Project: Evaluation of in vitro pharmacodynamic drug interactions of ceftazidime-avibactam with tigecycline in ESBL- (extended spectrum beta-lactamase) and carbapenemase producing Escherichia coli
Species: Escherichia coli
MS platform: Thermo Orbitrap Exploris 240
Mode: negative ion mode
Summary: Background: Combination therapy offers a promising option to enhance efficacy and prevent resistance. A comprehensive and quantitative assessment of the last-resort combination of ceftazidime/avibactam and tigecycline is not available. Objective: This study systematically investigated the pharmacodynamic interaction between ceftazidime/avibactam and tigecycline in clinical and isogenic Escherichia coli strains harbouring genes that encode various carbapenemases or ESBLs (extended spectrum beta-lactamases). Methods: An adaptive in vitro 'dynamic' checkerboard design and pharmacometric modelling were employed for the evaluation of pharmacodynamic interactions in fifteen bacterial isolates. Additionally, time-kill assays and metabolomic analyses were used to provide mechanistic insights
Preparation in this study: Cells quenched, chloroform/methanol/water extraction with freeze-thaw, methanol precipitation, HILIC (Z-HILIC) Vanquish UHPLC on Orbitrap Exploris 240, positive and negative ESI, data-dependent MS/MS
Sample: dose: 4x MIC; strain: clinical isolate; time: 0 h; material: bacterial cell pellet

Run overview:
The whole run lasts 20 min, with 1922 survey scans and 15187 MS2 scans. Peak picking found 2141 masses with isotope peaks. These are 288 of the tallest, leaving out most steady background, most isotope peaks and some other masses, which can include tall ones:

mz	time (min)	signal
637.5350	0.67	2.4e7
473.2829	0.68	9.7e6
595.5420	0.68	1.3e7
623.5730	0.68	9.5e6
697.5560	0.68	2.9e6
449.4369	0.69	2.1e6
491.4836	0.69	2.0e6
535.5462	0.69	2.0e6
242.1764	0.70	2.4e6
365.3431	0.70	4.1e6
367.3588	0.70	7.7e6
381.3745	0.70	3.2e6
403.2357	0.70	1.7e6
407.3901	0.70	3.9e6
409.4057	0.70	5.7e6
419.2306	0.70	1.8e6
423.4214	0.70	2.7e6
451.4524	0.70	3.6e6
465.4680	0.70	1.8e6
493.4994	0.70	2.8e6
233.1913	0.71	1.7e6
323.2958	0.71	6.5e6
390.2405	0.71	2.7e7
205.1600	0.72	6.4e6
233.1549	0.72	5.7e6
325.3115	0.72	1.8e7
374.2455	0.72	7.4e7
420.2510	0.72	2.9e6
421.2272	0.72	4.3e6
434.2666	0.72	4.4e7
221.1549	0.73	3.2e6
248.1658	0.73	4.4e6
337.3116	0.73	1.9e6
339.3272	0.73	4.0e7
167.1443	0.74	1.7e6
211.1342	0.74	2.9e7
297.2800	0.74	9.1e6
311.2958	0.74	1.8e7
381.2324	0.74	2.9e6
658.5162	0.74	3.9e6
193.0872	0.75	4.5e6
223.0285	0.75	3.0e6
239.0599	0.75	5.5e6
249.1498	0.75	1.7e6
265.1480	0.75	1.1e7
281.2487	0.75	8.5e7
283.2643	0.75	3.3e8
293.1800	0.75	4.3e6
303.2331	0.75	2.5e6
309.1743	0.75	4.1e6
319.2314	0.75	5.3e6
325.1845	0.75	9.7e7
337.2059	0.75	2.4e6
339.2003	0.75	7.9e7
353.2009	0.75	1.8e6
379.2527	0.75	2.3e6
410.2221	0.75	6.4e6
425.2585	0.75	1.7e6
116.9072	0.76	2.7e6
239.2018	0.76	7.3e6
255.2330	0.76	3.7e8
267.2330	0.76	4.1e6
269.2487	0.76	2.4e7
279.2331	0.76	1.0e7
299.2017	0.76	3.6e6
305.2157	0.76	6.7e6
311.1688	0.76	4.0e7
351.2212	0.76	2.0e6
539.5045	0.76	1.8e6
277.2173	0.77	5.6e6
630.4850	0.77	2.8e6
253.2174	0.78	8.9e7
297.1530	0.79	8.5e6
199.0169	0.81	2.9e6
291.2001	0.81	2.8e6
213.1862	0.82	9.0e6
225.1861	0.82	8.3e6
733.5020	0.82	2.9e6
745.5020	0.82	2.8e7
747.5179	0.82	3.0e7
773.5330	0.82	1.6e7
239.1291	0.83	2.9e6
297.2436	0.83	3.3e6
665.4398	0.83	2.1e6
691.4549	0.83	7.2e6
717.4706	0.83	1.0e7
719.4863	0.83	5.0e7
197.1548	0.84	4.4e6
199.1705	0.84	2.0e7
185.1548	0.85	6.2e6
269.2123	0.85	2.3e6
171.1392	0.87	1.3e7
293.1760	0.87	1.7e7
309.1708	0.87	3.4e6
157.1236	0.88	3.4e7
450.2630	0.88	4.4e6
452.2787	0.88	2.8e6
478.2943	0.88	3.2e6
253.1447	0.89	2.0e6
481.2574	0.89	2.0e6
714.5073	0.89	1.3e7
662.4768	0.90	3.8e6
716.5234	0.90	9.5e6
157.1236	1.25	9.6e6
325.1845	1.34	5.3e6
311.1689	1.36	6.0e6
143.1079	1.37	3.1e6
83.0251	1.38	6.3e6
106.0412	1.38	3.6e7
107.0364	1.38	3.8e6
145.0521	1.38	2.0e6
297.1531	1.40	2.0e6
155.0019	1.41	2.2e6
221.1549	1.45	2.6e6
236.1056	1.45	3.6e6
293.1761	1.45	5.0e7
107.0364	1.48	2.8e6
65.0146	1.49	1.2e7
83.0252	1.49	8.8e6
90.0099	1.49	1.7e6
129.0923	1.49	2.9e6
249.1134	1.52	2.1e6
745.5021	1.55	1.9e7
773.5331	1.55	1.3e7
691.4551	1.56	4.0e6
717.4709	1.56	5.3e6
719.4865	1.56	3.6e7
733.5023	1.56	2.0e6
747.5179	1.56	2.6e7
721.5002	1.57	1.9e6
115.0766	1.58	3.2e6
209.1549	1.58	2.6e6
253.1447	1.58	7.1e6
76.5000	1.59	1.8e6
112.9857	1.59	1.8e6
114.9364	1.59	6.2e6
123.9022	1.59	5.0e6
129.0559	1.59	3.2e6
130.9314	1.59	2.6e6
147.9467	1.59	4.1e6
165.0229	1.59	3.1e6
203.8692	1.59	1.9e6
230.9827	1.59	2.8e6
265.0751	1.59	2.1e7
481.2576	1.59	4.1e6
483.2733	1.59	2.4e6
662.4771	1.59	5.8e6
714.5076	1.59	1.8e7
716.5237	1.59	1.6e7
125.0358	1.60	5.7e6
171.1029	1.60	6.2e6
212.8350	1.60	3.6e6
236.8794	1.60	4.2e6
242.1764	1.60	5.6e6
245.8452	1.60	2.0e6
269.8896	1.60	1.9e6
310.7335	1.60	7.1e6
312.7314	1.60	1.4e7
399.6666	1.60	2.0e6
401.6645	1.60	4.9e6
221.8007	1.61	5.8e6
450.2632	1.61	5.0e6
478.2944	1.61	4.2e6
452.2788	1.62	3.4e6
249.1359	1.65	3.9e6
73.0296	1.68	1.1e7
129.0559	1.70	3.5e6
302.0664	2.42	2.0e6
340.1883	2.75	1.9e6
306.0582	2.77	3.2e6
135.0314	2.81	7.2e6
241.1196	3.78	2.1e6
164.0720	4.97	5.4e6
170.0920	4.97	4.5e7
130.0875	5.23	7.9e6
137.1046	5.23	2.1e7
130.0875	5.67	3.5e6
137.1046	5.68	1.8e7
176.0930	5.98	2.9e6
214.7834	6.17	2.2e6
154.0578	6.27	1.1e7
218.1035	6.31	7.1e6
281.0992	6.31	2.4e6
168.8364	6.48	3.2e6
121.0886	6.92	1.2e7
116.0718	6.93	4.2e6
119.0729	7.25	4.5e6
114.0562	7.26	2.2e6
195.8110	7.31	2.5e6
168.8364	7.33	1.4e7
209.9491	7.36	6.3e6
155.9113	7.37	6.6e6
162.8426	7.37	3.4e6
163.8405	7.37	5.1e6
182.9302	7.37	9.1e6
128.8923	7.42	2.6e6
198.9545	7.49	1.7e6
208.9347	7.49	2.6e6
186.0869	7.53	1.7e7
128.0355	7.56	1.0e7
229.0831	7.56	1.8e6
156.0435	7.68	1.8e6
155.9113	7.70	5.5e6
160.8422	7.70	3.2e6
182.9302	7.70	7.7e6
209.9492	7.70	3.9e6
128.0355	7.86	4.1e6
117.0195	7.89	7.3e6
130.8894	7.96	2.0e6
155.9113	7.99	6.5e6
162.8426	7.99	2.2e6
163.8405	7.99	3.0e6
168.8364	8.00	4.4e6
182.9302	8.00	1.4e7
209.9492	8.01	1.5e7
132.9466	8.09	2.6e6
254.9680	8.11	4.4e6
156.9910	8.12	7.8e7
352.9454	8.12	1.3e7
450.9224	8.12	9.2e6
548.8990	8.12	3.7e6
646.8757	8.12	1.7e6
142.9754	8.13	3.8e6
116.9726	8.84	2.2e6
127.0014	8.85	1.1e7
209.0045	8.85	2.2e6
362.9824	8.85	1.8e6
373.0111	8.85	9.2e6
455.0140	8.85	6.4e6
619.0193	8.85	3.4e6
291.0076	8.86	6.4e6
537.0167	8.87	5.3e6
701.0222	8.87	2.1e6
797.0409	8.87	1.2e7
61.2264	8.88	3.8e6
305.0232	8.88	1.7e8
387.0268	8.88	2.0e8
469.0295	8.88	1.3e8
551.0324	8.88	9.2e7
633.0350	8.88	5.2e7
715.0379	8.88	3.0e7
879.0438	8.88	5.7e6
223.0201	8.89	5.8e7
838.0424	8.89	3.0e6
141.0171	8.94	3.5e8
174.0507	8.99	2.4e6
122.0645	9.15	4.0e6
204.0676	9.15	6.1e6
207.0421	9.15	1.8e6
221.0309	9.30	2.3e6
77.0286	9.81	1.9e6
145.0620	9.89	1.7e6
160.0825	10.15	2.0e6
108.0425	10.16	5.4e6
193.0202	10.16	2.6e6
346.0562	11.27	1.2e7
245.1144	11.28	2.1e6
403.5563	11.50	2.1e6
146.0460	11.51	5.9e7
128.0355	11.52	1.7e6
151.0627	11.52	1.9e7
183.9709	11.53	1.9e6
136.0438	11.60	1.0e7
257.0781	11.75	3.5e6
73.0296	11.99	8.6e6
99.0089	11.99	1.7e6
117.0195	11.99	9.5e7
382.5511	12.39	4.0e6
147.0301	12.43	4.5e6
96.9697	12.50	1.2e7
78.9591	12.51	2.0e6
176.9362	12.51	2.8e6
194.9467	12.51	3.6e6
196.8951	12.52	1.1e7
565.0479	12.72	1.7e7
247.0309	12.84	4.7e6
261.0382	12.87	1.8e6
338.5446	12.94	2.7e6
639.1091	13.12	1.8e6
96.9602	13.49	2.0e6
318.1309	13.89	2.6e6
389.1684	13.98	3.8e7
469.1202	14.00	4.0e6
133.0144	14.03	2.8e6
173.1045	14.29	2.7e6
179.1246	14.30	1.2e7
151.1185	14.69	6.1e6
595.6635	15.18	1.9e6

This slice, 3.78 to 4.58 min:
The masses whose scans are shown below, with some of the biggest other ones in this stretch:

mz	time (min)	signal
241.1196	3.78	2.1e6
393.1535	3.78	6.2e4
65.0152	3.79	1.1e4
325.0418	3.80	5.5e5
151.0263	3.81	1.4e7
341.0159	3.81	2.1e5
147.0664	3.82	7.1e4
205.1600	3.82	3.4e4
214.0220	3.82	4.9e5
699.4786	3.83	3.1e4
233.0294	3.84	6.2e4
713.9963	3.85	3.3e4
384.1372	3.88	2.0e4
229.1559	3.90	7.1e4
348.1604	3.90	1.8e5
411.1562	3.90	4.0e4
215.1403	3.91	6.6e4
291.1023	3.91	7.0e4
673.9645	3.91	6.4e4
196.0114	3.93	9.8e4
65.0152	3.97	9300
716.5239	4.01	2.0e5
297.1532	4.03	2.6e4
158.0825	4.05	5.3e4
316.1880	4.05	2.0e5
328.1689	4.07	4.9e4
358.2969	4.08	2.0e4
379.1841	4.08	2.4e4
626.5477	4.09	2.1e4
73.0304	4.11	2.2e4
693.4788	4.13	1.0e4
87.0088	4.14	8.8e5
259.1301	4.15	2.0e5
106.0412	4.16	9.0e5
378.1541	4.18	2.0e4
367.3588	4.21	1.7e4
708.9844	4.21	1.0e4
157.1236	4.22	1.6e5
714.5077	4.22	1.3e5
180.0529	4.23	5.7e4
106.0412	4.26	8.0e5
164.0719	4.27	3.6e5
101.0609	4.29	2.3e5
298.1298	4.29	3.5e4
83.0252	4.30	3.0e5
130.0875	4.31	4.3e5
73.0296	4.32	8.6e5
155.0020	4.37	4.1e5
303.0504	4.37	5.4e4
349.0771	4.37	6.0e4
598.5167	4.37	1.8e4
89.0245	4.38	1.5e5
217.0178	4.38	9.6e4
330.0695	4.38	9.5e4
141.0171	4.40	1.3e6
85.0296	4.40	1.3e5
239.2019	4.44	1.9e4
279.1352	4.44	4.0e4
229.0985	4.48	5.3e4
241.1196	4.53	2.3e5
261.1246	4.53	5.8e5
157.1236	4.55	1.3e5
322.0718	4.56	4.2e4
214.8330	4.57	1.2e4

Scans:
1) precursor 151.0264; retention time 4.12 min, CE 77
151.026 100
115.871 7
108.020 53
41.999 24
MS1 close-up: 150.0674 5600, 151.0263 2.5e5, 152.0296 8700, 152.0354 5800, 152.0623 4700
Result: The ion is C5H3N4O2-. (p = 1.00).
Assigned peaks:
- 151.026 C5H3N4O2- precursor
- 108.020 C4H2N3O- loss of HNCO
- 41.999 CNO- loss of C4H3N3O

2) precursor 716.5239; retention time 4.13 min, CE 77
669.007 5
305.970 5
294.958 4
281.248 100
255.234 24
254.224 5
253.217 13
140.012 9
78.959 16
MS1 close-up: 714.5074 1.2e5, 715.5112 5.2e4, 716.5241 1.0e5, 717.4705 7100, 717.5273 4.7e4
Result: Lipid: PE 16:0_18:1 (C39H76NO8P, [M-H]-).
Assigned peaks:
- 281.248 C18H33O2-
- 255.234 C16H31O2-
- 253.217 C16H29O2-
- 140.012 C2H7NO4P-
- 78.959 O3P-

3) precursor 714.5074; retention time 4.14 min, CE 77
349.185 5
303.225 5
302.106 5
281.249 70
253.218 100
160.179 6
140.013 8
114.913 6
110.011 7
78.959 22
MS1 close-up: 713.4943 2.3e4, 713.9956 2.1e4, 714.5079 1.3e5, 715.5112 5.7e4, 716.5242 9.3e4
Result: PE 16:1_18:1, C39H74NO8P, [M-H]-; phosphatidylethanolamine by its class-specific fragments.
Assigned peaks:
- 281.249 C18H33O2-
- 253.218 C16H29O2-
- 140.013 C2H7NO4P-
- 78.959 O3P-

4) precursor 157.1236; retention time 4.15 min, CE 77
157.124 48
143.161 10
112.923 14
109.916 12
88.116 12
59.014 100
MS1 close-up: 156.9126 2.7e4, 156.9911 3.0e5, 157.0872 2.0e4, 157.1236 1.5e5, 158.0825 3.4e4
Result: Likely formula C9H18O2 ([M-H]-, ion C9H17O2-). (p = 0.92).
Candidates for C9H18O2 [M-H]-, with the chance of each:
- Heptyl acetate, CCCCCCCOC(C)=O: 28%
- not listed: 72%
Assigned peaks:
- 157.124 C9H17O2- precursor
- 59.014 C2H3O2- loss of C7H14

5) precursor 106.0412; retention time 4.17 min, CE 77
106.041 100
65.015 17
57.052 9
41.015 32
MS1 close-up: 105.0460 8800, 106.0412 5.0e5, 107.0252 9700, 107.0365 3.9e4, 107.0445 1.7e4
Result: Likely formula C5H5N3 ([M-H]-, ion C5H4N3-). (p = 0.90).
Assigned peaks:
- 106.041 C5H4N3- precursor
- 65.015 C3HN2- loss of C2H3N

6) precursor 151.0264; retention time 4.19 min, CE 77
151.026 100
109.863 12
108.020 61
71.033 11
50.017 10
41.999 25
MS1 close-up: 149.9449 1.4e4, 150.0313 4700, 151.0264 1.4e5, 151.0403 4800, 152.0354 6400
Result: The ion is C5H3N4O2-. (p = 0.97).
Assigned peaks:
- 151.026 C5H3N4O2- precursor
- 108.020 C4H2N3O- loss of HNCO
- 41.999 CNO- loss of C4H3N3O

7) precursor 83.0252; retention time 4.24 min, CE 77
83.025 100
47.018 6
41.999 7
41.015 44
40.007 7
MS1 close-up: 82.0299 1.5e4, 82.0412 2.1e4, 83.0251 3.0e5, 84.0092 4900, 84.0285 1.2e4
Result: Likely formula C3H4N2O ([M-H]-, ion C3H3N2O-). (p = 0.95).
Candidates for C3H4N2O [M-H]-, with the chance of each:
- N-cyanoacetamide, CC(=O)NC#N: 24%
- not listed: 76%
Assigned peaks:
- 83.025 C3H3N2O- precursor
- 41.999 CNO- loss of C2H3N

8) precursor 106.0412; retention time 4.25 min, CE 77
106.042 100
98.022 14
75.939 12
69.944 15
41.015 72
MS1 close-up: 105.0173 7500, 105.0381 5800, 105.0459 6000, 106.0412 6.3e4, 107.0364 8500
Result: The ion is C5H4N3-. (p = 0.96)

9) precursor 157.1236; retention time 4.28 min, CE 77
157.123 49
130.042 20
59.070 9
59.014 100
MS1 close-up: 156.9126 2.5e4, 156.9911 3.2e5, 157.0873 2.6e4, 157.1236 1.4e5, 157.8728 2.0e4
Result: Likely formula C9H18O2 ([M-H]-, ion C9H17O2-). (p = 0.94).
Candidates for C9H18O2 [M-H]-, with the chance of each:
- Heptyl acetate, CCCCCCCOC(C)=O: 28%
- not listed: 72%
Assigned peaks:
- 157.123 C9H17O2- precursor
- 59.014 C2H3O2- loss of C7H14

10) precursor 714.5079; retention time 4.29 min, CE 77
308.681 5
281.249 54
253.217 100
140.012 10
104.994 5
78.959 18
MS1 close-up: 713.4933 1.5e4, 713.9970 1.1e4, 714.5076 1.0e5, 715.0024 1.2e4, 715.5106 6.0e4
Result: Fragments are those of a phosphatidylethanolamine. Mass fits PE 16:1_18:1, C39H74NO8P, as [M-H]-.
Assigned peaks:
- 281.249 C18H33O2-
- 253.217 C16H29O2-
- 140.012 C2H7NO4P-
- 78.959 O3P-

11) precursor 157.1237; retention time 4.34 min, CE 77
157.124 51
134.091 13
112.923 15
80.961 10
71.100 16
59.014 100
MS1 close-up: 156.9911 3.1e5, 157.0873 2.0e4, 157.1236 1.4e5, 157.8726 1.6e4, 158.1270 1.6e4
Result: Likely formula C9H18O2 ([M-H]-, ion C9H17O2-). (p = 0.92).
Candidates for C9H18O2 [M-H]-, with the chance of each:
- Heptyl acetate, CCCCCCCOC(C)=O: 28%
- not listed: 72%
Assigned peaks:
- 157.124 C9H17O2- precursor
- 59.014 C2H3O2- loss of C7H14

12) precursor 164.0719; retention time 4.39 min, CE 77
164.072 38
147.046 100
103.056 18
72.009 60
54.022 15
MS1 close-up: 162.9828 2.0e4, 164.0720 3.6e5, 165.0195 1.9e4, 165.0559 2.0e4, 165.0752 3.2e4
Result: [M-H]- of C9H11NO2: Phenylalanine, NC(Cc1ccccc1)C(=O)O. (p = 0.96).
Candidates for C9H11NO2 [M-H]-, with the chance of each:
- Phenylalanine, NC(Cc1ccccc1)C(=O)O: 96%
- not listed: 4%
Assigned peaks:
- 164.072 C9H10NO2- precursor
- 147.046 C9H7O2- loss of NH3
- 103.056 C8H7- loss of CH3NO2
- 72.009 C2H2NO2- loss of C7H8

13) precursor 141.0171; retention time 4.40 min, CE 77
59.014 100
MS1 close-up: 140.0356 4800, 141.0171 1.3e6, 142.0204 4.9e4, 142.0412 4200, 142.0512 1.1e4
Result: Tentative composition C4H6NaO4-. This ion alone may not settle the call. (p = 0.82).
Assigned peaks:
- 59.014 C2H3O2- loss of C2H3NaO2

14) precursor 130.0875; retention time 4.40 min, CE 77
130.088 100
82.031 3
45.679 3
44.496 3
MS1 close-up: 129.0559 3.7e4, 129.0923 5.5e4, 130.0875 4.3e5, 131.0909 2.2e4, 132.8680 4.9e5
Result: The ion is C6H12NO2-. This scan alone may not settle the call.

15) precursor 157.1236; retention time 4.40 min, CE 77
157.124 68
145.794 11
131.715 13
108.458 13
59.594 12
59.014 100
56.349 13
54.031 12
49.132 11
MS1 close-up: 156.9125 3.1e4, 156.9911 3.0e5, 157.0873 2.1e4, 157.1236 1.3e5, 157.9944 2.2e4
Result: Likely formula C9H18O2 ([M-H]-, ion C9H17O2-). (p = 0.75) The spectrum may be mixed.
Assigned peaks:
- 157.124 C9H17O2- precursor
- 59.014 C2H3O2- loss of C7H14

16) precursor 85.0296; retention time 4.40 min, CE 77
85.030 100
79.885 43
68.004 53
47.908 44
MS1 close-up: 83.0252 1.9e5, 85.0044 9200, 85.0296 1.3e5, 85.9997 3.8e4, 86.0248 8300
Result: Tentative composition C4H5O2-.

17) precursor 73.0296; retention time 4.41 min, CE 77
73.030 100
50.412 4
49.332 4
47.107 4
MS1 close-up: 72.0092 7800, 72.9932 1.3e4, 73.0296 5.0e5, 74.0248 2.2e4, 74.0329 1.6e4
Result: The ion is C3H5O2-. This scan alone may not settle the call.

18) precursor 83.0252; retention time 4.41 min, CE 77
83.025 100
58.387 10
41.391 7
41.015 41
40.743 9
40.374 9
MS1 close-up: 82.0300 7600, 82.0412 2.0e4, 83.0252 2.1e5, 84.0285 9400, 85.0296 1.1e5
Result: Likely formula C3H4N2O ([M-H]-, ion C3H3N2O-). This scan alone may not settle the call. (p = 0.91).
Candidates for C3H4N2O [M-H]-, with the chance of each:
- N-cyanoacetamide, CC(=O)NC#N: 44%
- not listed: 56%

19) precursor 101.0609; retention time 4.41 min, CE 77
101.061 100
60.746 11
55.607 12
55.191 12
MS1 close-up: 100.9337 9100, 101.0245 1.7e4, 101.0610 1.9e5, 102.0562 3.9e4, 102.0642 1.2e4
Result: Tentative composition C5H9O2-. This scan alone may not settle the call.

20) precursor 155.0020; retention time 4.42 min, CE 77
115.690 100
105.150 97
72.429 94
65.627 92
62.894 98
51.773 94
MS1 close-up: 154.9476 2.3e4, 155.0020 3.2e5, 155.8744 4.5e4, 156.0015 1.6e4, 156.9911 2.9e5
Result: Tentative composition C3H7O5S-. This scan alone may not settle the call. Much of the strong signal is not assigned to this ion.

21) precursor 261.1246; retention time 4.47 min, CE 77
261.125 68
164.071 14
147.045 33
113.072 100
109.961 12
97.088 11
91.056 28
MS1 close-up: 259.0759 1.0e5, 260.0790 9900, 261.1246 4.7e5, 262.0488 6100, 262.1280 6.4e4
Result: The ion is C14H17N2O3-. (p = 1.00). Likely class: Carboxylic acids and derivatives.
Assigned peaks:
- 261.125 C14H17N2O3- precursor
- 164.071 C9H10NO2- loss of C5H7NO
- 147.045 C9H7O2- loss of C5H10N2O
- 113.072 C5H9N2O- loss of C9H8O2
- 91.056 C7H7- loss of C7H10N2O3

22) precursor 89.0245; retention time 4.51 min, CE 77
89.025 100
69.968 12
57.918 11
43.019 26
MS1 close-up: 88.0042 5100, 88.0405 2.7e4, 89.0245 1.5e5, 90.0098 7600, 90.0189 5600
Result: The ion is C3H5O3-. (p = 0.98).
Assigned peaks:
- 89.025 C3H5O3- precursor
- 43.019 C2H3O- loss of CH2O2

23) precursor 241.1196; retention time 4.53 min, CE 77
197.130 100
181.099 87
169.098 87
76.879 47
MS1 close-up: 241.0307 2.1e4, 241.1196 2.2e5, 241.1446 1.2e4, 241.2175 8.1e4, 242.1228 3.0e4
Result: The ion is C11H17N2O4-. (p = 1.00).
Assigned peaks:
- 197.130 C10H17N2O2- loss of CO2
- 181.099 C9H13N2O2- loss of C2H4O2
- 169.098 C8H13N2O2- loss of C3H4O2

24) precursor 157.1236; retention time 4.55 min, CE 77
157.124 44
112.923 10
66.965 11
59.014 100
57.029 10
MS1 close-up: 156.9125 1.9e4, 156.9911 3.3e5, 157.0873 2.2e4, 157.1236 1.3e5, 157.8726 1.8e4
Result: Likely formula C9H18O2 ([M-H]-, ion C9H17O2-). (p = 0.99).
Candidates for C9H18O2 [M-H]-, with the chance of each:
- Heptyl acetate, CCCCCCCOC(C)=O: 8%
- 3-ethyl-3,4-dimethylpentanoic acid, CCC(C)(CC(=O)O)C(C)C: 6%
- 3,5,5-trimethyl-hexanoic acid, CC(CC(=O)O)CC(C)(C)C: 4%
- not listed: 82%
Assigned peaks:
- 157.124 C9H17O2- precursor
- 59.014 C2H3O2- loss of C7H14

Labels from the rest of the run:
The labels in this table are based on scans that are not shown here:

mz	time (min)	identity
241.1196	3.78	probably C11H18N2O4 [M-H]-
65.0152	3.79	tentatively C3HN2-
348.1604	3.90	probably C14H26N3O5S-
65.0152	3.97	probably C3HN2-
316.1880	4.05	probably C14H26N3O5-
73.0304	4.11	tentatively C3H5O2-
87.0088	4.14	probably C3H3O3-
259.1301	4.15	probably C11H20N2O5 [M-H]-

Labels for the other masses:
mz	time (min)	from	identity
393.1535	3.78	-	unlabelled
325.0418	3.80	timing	probably [2M+Na-2H]- of the molecule that gives 151.0263 (C5H4N4O2)
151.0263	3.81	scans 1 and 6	C5H3N4O2-, which with 214.0220, 233.0294 and 325.0418 fits [M-H]- of C5H4N4O2
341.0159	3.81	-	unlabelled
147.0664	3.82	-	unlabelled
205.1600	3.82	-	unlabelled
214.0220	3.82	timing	probably [M+NO3]- of the molecule that gives 151.0263 (C5H4N4O2)
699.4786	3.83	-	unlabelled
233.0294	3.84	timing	probably [M-H+CH3COONa]- of the molecule that gives 151.0263 (C5H4N4O2)
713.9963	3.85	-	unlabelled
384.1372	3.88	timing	probably [M+Cl]- of the molecule that gives 348.1604 (C14H27N3O5S)
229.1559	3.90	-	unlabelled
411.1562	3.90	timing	probably [M+NO3]- of the molecule that gives 348.1604 (C14H27N3O5S)
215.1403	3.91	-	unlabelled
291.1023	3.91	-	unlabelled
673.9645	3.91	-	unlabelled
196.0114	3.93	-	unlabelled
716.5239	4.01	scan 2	PE 16:0_18:1, C39H76NO8P [M-H]-
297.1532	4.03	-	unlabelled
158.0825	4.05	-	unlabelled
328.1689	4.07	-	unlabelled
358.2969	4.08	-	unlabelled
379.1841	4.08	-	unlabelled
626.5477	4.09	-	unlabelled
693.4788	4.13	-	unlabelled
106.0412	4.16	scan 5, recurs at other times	probably C5H5N3 [M-H]- (perhaps background, or a peak's tail)
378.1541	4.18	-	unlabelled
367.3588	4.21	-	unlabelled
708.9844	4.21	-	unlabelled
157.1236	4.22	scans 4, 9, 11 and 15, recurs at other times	probably C9H18O2 [M-H]- (perhaps background, or a peak's tail)
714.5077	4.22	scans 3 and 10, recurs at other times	PE 16:1_18:1, C39H74NO8P [M-H]- (perhaps background, or a peak's tail)
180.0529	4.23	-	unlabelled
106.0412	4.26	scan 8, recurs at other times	C5H4N3- (perhaps background, or a peak's tail)
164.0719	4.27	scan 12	Phenylalanine, C9H11NO2 [M-H]-
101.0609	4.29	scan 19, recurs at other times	tentatively C5H9O2- (perhaps background, or a peak's tail)
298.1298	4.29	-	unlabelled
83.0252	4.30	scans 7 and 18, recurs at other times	probably C3H4N2O [M-H]- (perhaps background, or a peak's tail)
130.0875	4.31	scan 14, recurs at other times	probably C6H12NO2- (perhaps background, or a peak's tail)
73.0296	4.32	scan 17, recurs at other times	probably C3H5O2- (perhaps background, or a peak's tail)
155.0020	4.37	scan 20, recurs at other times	tentatively C3H7O5S- (the spectrum may be mixed) (perhaps background, or a peak's tail)
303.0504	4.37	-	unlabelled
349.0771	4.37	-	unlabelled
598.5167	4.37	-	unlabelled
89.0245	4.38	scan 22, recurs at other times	C3H5O3- (perhaps background, or a peak's tail)
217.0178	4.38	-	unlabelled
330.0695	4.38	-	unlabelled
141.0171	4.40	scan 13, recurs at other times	tentatively C4H6NaO4- (perhaps background, or a peak's tail)
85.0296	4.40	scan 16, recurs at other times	tentatively C4H5O2- (perhaps background, or a peak's tail)
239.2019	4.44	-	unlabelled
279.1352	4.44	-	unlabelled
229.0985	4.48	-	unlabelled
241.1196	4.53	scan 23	C11H17N2O4-
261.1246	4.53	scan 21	C14H17N2O3-
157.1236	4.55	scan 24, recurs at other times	probably C9H18O2 [M-H]- (perhaps background, or a peak's tail)
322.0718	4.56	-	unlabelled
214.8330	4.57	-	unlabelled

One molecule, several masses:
- At 3.81 min, 4 masses probably come from one molecule, C5H4N4O2: 151.0263 [M-H]-, 214.0220 [M+NO3]-, 233.0294 [M-H+CH3COONa]- and 325.0418 [2M+Na-2H]-.
- At 3.90 min, 3 masses probably come from one molecule, C14H27N3O5S: 348.1604 [M-H]-, 384.1372 [M+Cl]- and 411.1562 [M+NO3]-.